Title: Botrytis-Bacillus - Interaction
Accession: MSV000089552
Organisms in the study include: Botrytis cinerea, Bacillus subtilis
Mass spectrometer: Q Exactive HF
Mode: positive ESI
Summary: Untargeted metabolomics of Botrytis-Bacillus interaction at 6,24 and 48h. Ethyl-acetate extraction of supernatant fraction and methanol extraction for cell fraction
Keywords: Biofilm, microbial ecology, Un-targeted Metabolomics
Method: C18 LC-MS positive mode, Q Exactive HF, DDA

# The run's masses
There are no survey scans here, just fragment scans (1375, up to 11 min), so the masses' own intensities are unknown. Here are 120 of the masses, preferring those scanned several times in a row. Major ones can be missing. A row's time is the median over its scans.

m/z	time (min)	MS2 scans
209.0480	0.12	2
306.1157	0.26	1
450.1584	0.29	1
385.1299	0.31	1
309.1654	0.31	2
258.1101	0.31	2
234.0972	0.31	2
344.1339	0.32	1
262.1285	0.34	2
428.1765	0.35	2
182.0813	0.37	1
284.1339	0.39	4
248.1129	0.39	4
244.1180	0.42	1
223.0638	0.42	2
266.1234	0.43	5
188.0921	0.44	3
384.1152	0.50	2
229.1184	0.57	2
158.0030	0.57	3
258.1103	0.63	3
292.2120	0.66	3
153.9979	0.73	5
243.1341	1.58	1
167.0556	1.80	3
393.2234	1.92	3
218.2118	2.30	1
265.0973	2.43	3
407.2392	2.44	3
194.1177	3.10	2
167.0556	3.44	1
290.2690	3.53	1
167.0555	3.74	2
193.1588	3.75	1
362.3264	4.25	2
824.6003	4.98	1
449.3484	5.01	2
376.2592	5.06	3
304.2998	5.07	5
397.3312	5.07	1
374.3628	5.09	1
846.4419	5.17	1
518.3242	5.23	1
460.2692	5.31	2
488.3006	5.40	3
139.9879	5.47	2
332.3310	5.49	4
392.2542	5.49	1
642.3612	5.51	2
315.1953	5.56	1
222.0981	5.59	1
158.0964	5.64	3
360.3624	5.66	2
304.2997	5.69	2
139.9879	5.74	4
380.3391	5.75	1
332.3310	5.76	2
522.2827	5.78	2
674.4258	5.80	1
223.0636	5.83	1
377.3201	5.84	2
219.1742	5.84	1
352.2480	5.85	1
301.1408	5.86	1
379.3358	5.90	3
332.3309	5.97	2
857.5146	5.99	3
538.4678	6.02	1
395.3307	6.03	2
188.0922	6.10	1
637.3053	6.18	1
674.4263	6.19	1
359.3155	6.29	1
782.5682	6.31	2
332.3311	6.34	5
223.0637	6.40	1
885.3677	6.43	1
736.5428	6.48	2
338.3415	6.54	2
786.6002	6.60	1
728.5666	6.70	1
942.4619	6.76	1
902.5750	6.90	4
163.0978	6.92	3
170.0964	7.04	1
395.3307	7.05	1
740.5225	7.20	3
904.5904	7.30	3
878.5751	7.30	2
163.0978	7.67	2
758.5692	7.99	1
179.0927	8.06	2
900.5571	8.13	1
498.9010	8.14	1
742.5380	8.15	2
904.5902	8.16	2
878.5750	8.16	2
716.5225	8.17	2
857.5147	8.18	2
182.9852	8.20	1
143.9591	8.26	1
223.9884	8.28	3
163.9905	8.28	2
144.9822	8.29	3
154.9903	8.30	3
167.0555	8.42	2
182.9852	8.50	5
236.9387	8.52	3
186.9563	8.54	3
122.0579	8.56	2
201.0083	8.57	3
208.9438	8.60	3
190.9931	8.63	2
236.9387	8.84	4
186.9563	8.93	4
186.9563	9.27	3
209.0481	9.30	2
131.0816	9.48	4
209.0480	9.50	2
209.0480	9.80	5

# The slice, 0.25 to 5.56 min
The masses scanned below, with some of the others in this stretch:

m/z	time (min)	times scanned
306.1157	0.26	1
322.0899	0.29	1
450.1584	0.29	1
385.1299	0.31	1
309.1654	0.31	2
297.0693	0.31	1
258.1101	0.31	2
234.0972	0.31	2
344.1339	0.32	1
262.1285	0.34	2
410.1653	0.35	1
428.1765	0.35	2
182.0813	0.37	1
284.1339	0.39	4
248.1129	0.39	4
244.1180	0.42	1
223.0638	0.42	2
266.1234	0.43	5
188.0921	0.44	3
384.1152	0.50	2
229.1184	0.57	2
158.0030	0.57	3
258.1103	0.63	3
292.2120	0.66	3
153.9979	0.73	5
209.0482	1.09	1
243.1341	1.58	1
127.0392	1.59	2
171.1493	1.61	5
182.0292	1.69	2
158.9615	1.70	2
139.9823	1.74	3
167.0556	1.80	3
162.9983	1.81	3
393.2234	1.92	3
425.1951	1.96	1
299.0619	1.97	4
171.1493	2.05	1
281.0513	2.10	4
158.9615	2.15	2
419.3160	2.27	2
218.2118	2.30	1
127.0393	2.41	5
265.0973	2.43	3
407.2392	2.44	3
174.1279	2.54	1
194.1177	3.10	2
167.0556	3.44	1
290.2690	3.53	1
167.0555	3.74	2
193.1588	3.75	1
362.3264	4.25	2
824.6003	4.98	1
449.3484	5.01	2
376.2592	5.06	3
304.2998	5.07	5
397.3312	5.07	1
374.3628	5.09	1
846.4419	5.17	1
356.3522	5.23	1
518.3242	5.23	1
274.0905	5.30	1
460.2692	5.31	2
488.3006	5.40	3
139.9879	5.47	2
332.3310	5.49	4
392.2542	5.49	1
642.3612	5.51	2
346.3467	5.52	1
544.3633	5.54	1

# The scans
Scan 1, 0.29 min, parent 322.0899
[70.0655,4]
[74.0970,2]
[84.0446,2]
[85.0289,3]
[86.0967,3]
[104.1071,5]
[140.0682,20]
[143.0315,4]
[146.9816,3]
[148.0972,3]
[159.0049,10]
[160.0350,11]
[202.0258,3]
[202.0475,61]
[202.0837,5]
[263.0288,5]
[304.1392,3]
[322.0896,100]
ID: Likely O=CC(NCC(O)C(O)CO)C(O)C(O)C(O)CO or a close isomer (C10H21NO8, [M+K]+). Likely class: Organooxygen compounds. This ion alone may not settle the call.

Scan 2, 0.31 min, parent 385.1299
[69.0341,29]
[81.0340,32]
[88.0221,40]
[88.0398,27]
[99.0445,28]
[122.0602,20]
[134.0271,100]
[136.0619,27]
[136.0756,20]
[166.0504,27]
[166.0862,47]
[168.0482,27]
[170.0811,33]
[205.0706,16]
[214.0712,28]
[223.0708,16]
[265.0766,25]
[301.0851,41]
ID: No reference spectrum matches. No formula scored well. Small ions: 136.0619 C5H6N5+, 99.0445 C5H7O2+, 88.0398 C3H6NO2+, 81.0340 C5H5O+, 69.0341 C4H5O+. Commonly read as 136.0619 (protonated adenine), though other structures fit.

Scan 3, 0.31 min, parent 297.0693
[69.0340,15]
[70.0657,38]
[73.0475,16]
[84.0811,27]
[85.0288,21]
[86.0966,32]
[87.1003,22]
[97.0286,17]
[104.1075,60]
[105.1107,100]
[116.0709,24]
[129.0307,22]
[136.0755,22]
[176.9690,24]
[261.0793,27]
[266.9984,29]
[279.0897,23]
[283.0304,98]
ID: Best ion formula, uncertain: C8H20KNO6P+. What was isolated is the M+1 isotope of that ion.

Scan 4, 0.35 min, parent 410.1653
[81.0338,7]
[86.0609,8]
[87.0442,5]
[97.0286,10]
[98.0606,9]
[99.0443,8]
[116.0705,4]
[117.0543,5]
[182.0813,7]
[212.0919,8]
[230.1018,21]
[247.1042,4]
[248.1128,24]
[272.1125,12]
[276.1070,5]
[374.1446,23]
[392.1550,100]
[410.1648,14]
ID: Fragment formulas: 392.1550 C16H26NO10+, 374.1446 C16H24NO9+, 272.1125 C12H18NO6+, 248.1128 C10H18NO6+. Best ion formula, uncertain: C16H28NO11+.

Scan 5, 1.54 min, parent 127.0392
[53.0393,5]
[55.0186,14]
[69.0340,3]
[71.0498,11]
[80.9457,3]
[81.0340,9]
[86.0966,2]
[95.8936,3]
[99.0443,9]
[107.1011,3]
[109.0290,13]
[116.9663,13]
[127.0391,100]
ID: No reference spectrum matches. No formula scored well. Neutral losses: H2O to 109.0290, CO to 99.0443, CH2O2 to 81.0340, C2H2O3 to 53.0393. Small ions: 109.0290 C6H5O2+, 99.0443 C5H7O2+, 81.0340 C5H5O+, 71.0498 C4H7O+, 69.0340 C4H5O+.

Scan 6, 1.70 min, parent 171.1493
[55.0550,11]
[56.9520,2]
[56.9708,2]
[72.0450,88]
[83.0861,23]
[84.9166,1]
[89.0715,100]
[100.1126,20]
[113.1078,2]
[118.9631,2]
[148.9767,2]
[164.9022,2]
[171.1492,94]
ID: Fragments: 89.0715 C3H9N2O+, 72.0450 C3H6NO+. Ion C9H19N2O+, likely [M+H]+ of C9H18N2O; structure open.
Structure candidates for C9H18N2O [M+H]+, most likely first:
0.28 3-Cyclohexyl-1,1-dimethylurea, CN(C)C(=O)NC1CCCCC1
0.72 something else

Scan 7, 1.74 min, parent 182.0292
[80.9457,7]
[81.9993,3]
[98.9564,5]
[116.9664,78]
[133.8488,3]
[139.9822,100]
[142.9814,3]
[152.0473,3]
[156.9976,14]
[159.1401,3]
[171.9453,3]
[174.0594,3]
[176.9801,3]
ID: Likely inorganic or metal-containing ion.

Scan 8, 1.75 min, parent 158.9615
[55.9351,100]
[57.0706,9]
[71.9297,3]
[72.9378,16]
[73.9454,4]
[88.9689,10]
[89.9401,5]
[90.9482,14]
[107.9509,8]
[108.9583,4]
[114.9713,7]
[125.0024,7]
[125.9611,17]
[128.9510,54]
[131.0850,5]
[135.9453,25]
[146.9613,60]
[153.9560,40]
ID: Likely salt cluster ion.

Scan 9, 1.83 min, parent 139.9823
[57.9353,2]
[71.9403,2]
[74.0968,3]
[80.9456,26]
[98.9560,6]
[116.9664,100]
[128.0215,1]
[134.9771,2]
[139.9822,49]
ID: Likely inorganic or metal-containing ion.

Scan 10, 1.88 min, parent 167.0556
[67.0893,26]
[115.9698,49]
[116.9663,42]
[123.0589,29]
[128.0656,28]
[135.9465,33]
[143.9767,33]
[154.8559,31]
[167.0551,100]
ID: Likely inorganic or metal-containing ion. This scan alone may not settle the call.

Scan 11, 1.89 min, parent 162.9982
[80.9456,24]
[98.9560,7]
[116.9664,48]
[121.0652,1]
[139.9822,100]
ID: Likely inorganic or metal-containing ion.

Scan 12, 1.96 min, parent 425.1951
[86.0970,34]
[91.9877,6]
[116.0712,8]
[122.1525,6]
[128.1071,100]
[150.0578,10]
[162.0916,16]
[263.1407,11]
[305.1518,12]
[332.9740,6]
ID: Ion C17H33N2O8S+, likely [M+H]+ of C17H32N2O8S; structure open. This scan alone may not settle the call.

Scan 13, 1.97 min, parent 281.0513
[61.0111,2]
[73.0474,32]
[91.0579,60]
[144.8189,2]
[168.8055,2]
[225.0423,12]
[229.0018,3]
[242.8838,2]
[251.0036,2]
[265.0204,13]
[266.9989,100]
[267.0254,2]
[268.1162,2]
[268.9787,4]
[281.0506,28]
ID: Likely siloxane background ion.

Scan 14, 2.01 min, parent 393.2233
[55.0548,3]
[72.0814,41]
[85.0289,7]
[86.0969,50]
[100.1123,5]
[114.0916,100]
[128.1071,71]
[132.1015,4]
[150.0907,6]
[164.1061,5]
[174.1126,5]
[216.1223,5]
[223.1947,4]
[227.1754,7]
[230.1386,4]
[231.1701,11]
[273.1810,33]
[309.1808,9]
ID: Ion C17H33N2O8+, likely [M+H]+ of C17H32N2O8; structure open. Likely class: Carboxylic acids and derivatives.

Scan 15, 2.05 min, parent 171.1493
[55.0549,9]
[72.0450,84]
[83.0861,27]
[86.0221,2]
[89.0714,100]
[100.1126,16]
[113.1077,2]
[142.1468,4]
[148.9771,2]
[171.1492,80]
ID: Fragments: 89.0714 C3H9N2O+, 72.0450 C3H6NO+. Ion C9H19N2O+, likely [M+H]+ of C9H18N2O; structure open.
Structure candidates for C9H18N2O [M+H]+, most likely first:
0.28 3-Cyclohexyl-1,1-dimethylurea, CN(C)C(=O)NC1CCCCC1
0.72 something else

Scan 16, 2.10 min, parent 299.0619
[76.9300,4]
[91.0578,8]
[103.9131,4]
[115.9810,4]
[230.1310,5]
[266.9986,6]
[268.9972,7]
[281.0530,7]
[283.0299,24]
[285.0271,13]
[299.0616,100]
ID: Likely metal adduct ion.

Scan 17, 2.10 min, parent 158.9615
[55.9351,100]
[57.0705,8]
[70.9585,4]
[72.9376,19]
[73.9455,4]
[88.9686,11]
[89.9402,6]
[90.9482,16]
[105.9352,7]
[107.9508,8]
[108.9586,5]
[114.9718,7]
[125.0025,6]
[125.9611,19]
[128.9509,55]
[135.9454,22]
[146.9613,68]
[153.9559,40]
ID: Likely salt cluster ion.

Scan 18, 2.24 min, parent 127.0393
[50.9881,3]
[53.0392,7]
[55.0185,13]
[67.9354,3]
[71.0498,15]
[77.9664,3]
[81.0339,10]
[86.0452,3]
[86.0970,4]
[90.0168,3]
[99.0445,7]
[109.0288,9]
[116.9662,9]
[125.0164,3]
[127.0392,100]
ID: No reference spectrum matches. No formula scored well. Neutral losses: H2O to 109.0288, CO to 99.0445, CH2O2 to 81.0339, C2H2O3 to 53.0392. Small ions: 109.0288 C6H5O2+, 99.0445 C5H7O2+, 81.0339 C5H5O+, 71.0498 C4H7O+, 55.0185 C3H3O+.

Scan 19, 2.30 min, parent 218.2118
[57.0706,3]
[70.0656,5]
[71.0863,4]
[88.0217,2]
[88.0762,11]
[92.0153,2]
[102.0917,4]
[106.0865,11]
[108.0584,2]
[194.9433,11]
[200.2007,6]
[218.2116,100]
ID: Peaks explained: 200.2007 C12H26NO+, 106.0865 C4H12NO2+, 88.0762 C4H10NO+, 70.0656 C4H8N+. Tentatively 2-[2-hydroxyethyl(octyl)amino]ethanol, CCCCCCCCN(CCO)CCO (C12H27NO2, [M+H]+). Likely class: Organonitrogen compounds.
Structure candidates, most likely first:
0.57 2-[2-hydroxyethyl(octyl)amino]ethanol, CCCCCCCCN(CCO)CCO as [M+H]+
0.07 Dodecanoic acid, CCCCCCCCCCCC(=O)O as [M+NH4]+
0.36 something else

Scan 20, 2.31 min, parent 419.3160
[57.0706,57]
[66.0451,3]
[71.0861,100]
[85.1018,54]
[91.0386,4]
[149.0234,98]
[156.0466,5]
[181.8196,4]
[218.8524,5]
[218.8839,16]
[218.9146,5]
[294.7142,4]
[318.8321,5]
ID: Peaks explained: 149.0234 C8H5O3+, 71.0861 C5H11+. Ion C26H43O4+, likely [M+H]+ of C26H42O4; structure open. Likely class: Benzene and substituted derivatives.

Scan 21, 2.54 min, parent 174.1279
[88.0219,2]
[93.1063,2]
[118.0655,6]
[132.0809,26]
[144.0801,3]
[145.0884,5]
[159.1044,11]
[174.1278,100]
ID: Fragments: 132.0809 C9H10N+, 118.0655 C8H8N+. Likely 2,2,4-Trimethyl-1,2-dihydroquinoline, CC1=CC(C)(C)Nc2ccccc21 (C12H15N, [M+H]+). Likely class: Quinolines and derivatives.
Structure candidates for C12H15N [M+H]+, most likely first:
0.85 2,2,4-Trimethyl-1,2-dihydroquinoline, CC1=CC(C)(C)Nc2ccccc21
0.15 something else

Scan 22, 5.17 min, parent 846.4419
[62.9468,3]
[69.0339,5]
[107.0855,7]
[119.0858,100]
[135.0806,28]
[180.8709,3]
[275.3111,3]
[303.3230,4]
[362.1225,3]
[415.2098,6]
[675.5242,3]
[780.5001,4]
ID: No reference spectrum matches. No formula scored well. Small ions: 135.0806 C9H11O+, 119.0858 C9H11+, 107.0855 C8H11+.

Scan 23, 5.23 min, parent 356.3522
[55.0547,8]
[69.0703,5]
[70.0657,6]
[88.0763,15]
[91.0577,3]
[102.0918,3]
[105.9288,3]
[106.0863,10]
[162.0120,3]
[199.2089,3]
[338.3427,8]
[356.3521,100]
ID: Peaks explained: 338.3427 C22H44NO+, 106.0863 C4H12NO2+, 88.0763 C4H10NO+, 55.0547 C4H7+. [M+H]+ of C22H45NO2; a weak lead is n-oleyldiethanolamine, CCCCCCCCC=CCCCCCCCCN(CCO)CCO or something close to it.

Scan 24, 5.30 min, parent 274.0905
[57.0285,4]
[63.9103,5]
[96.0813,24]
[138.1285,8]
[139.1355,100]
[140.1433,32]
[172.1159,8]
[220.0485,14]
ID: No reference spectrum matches. No formula scored well. Small ions: 96.0813 C6H10N+.

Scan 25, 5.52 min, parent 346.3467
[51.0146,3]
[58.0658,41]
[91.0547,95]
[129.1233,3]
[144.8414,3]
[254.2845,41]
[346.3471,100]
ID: Fragments: 91.0547 C7H7+, 58.0658 C3H8N+. Likely benzyl-dimethyl-pentadecylazanium, CCCCCCCCCCCCCCC[N+](C)(C)Cc1ccccc1 or a close isomer (C24H44N, [M]+). Likely class: Benzene and substituted derivatives.

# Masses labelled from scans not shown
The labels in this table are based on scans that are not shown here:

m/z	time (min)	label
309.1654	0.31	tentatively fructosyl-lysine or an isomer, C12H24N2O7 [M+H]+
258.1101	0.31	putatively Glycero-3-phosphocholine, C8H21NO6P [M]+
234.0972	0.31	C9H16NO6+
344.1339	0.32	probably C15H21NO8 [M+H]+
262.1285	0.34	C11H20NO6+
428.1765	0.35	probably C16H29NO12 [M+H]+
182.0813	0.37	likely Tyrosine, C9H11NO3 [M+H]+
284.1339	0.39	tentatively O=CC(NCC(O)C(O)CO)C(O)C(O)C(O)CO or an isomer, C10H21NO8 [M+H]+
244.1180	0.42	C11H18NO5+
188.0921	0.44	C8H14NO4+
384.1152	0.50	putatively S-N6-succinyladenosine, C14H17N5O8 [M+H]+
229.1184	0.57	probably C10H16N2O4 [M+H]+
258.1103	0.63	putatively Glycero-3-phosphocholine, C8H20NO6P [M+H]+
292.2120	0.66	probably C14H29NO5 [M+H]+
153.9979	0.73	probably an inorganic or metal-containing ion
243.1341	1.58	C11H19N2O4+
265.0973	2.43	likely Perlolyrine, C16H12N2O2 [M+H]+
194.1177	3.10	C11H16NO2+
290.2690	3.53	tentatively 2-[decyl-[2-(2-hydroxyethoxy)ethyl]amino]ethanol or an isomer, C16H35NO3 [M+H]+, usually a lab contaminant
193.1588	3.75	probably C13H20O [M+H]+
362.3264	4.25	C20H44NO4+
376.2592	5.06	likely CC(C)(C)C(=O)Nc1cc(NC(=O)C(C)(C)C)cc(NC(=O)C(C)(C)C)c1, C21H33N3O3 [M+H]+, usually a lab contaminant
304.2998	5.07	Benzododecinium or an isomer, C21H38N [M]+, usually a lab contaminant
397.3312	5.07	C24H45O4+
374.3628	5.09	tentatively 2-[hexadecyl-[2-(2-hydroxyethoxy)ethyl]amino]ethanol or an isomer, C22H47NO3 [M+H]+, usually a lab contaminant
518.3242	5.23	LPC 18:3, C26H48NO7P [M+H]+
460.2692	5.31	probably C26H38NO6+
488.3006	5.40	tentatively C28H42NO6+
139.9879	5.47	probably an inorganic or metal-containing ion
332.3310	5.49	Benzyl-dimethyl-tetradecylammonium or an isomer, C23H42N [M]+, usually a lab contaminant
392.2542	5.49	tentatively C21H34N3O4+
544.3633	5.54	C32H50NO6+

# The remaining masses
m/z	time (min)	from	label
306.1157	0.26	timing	probably [M+Na]+ of the molecule that gives 322.0899 (likely O=CC(NCC(O)C(O)CO)C(O)C(O)C(O)CO or an isomer)
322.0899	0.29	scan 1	likely O=CC(NCC(O)C(O)CO)C(O)C(O)C(O)CO or an isomer, C10H21NO8 [M+K]+
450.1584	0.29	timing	probably [M+Na]+ of the molecule that gives 428.1765 (C16H29NO12)
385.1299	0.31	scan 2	unassigned
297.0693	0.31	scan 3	perhaps an isotope peak of C8H20KNO6P+
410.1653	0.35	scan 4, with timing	probably [M+H-H2O]+ of the molecule that gives 428.1765 (C16H29NO12)
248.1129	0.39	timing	probably [M+H-2H2O]+ of the molecule that gives 284.1339 (tentatively O=CC(NCC(O)C(O)CO)C(O)C(O)C(O)CO or an isomer)
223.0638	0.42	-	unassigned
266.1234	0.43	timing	probably [M+H-H2O]+ of the molecule that gives 284.1339 (tentatively O=CC(NCC(O)C(O)CO)C(O)C(O)C(O)CO or an isomer)
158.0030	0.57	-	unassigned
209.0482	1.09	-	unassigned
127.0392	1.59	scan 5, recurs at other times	unassigned (perhaps background, or a peak's tail)
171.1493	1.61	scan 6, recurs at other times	probably C9H18N2O [M+H]+ (perhaps background, or a peak's tail)
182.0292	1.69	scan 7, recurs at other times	probably an inorganic or metal-containing ion (perhaps background, or a peak's tail)
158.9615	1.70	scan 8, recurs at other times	probably a salt cluster ion (perhaps background, or a peak's tail)
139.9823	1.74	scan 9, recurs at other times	probably an inorganic or metal-containing ion (perhaps background, or a peak's tail)
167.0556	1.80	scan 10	probably an inorganic or metal-containing ion
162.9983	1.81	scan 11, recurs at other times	probably an inorganic or metal-containing ion (perhaps background, or a peak's tail)
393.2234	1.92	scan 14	probably C17H32N2O8 [M+H]+
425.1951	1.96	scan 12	probably C17H32N2O8S [M+H]+
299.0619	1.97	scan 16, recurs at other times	probably a metal adduct ion (perhaps background, or a peak's tail)
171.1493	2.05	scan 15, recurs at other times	probably C9H18N2O [M+H]+ (perhaps background, or a peak's tail)
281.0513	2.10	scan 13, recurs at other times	probably a siloxane background ion (perhaps background, or a peak's tail)
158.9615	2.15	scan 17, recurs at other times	probably a salt cluster ion (perhaps background, or a peak's tail)
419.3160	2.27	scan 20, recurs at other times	probably C26H42O4 [M+H]+ (perhaps background, or a peak's tail)
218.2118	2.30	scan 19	tentatively 2-[2-hydroxyethyl(octyl)amino]ethanol, C12H27NO2 [M+H]+, usually a lab contaminant
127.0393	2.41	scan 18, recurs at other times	unassigned (perhaps background, or a peak's tail)
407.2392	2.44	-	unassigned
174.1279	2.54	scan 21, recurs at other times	likely 2,2,4-Trimethyl-1,2-dihydroquinoline, C12H15N [M+H]+, usually a lab contaminant (perhaps background, or a peak's tail)
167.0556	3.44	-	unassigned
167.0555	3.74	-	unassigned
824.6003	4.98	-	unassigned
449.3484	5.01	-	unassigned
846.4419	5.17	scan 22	unassigned
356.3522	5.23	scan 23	tentatively n-oleyldiethanolamine or an isomer, C22H45NO2 [M+H]+, usually a lab contaminant
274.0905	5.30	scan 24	unassigned
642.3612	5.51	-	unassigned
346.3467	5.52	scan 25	likely benzyl-dimethyl-pentadecylazanium or an isomer, C24H44N [M]+, usually a lab contaminant

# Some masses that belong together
- At 0.29 min, 2 masses probably come from one molecule, likely O=CC(NCC(O)C(O)CO)C(O)C(O)C(O)CO or an isomer (C10H21NO8): 322.0899 [M+K]+ and 306.1157 [M+Na]+.
- At 0.35 min, 3 masses probably come from one molecule, C16H29NO12: 428.1765 [M+H]+, 450.1584 [M+Na]+ and 410.1653 [M+H-H2O]+.
- At 0.39 min, 3 masses probably come from one molecule, tentatively O=CC(NCC(O)C(O)CO)C(O)C(O)C(O)CO or an isomer (C10H21NO8): 284.1339 [M+H]+, 266.1234 [M+H-H2O]+ and 248.1129 [M+H-2H2O]+.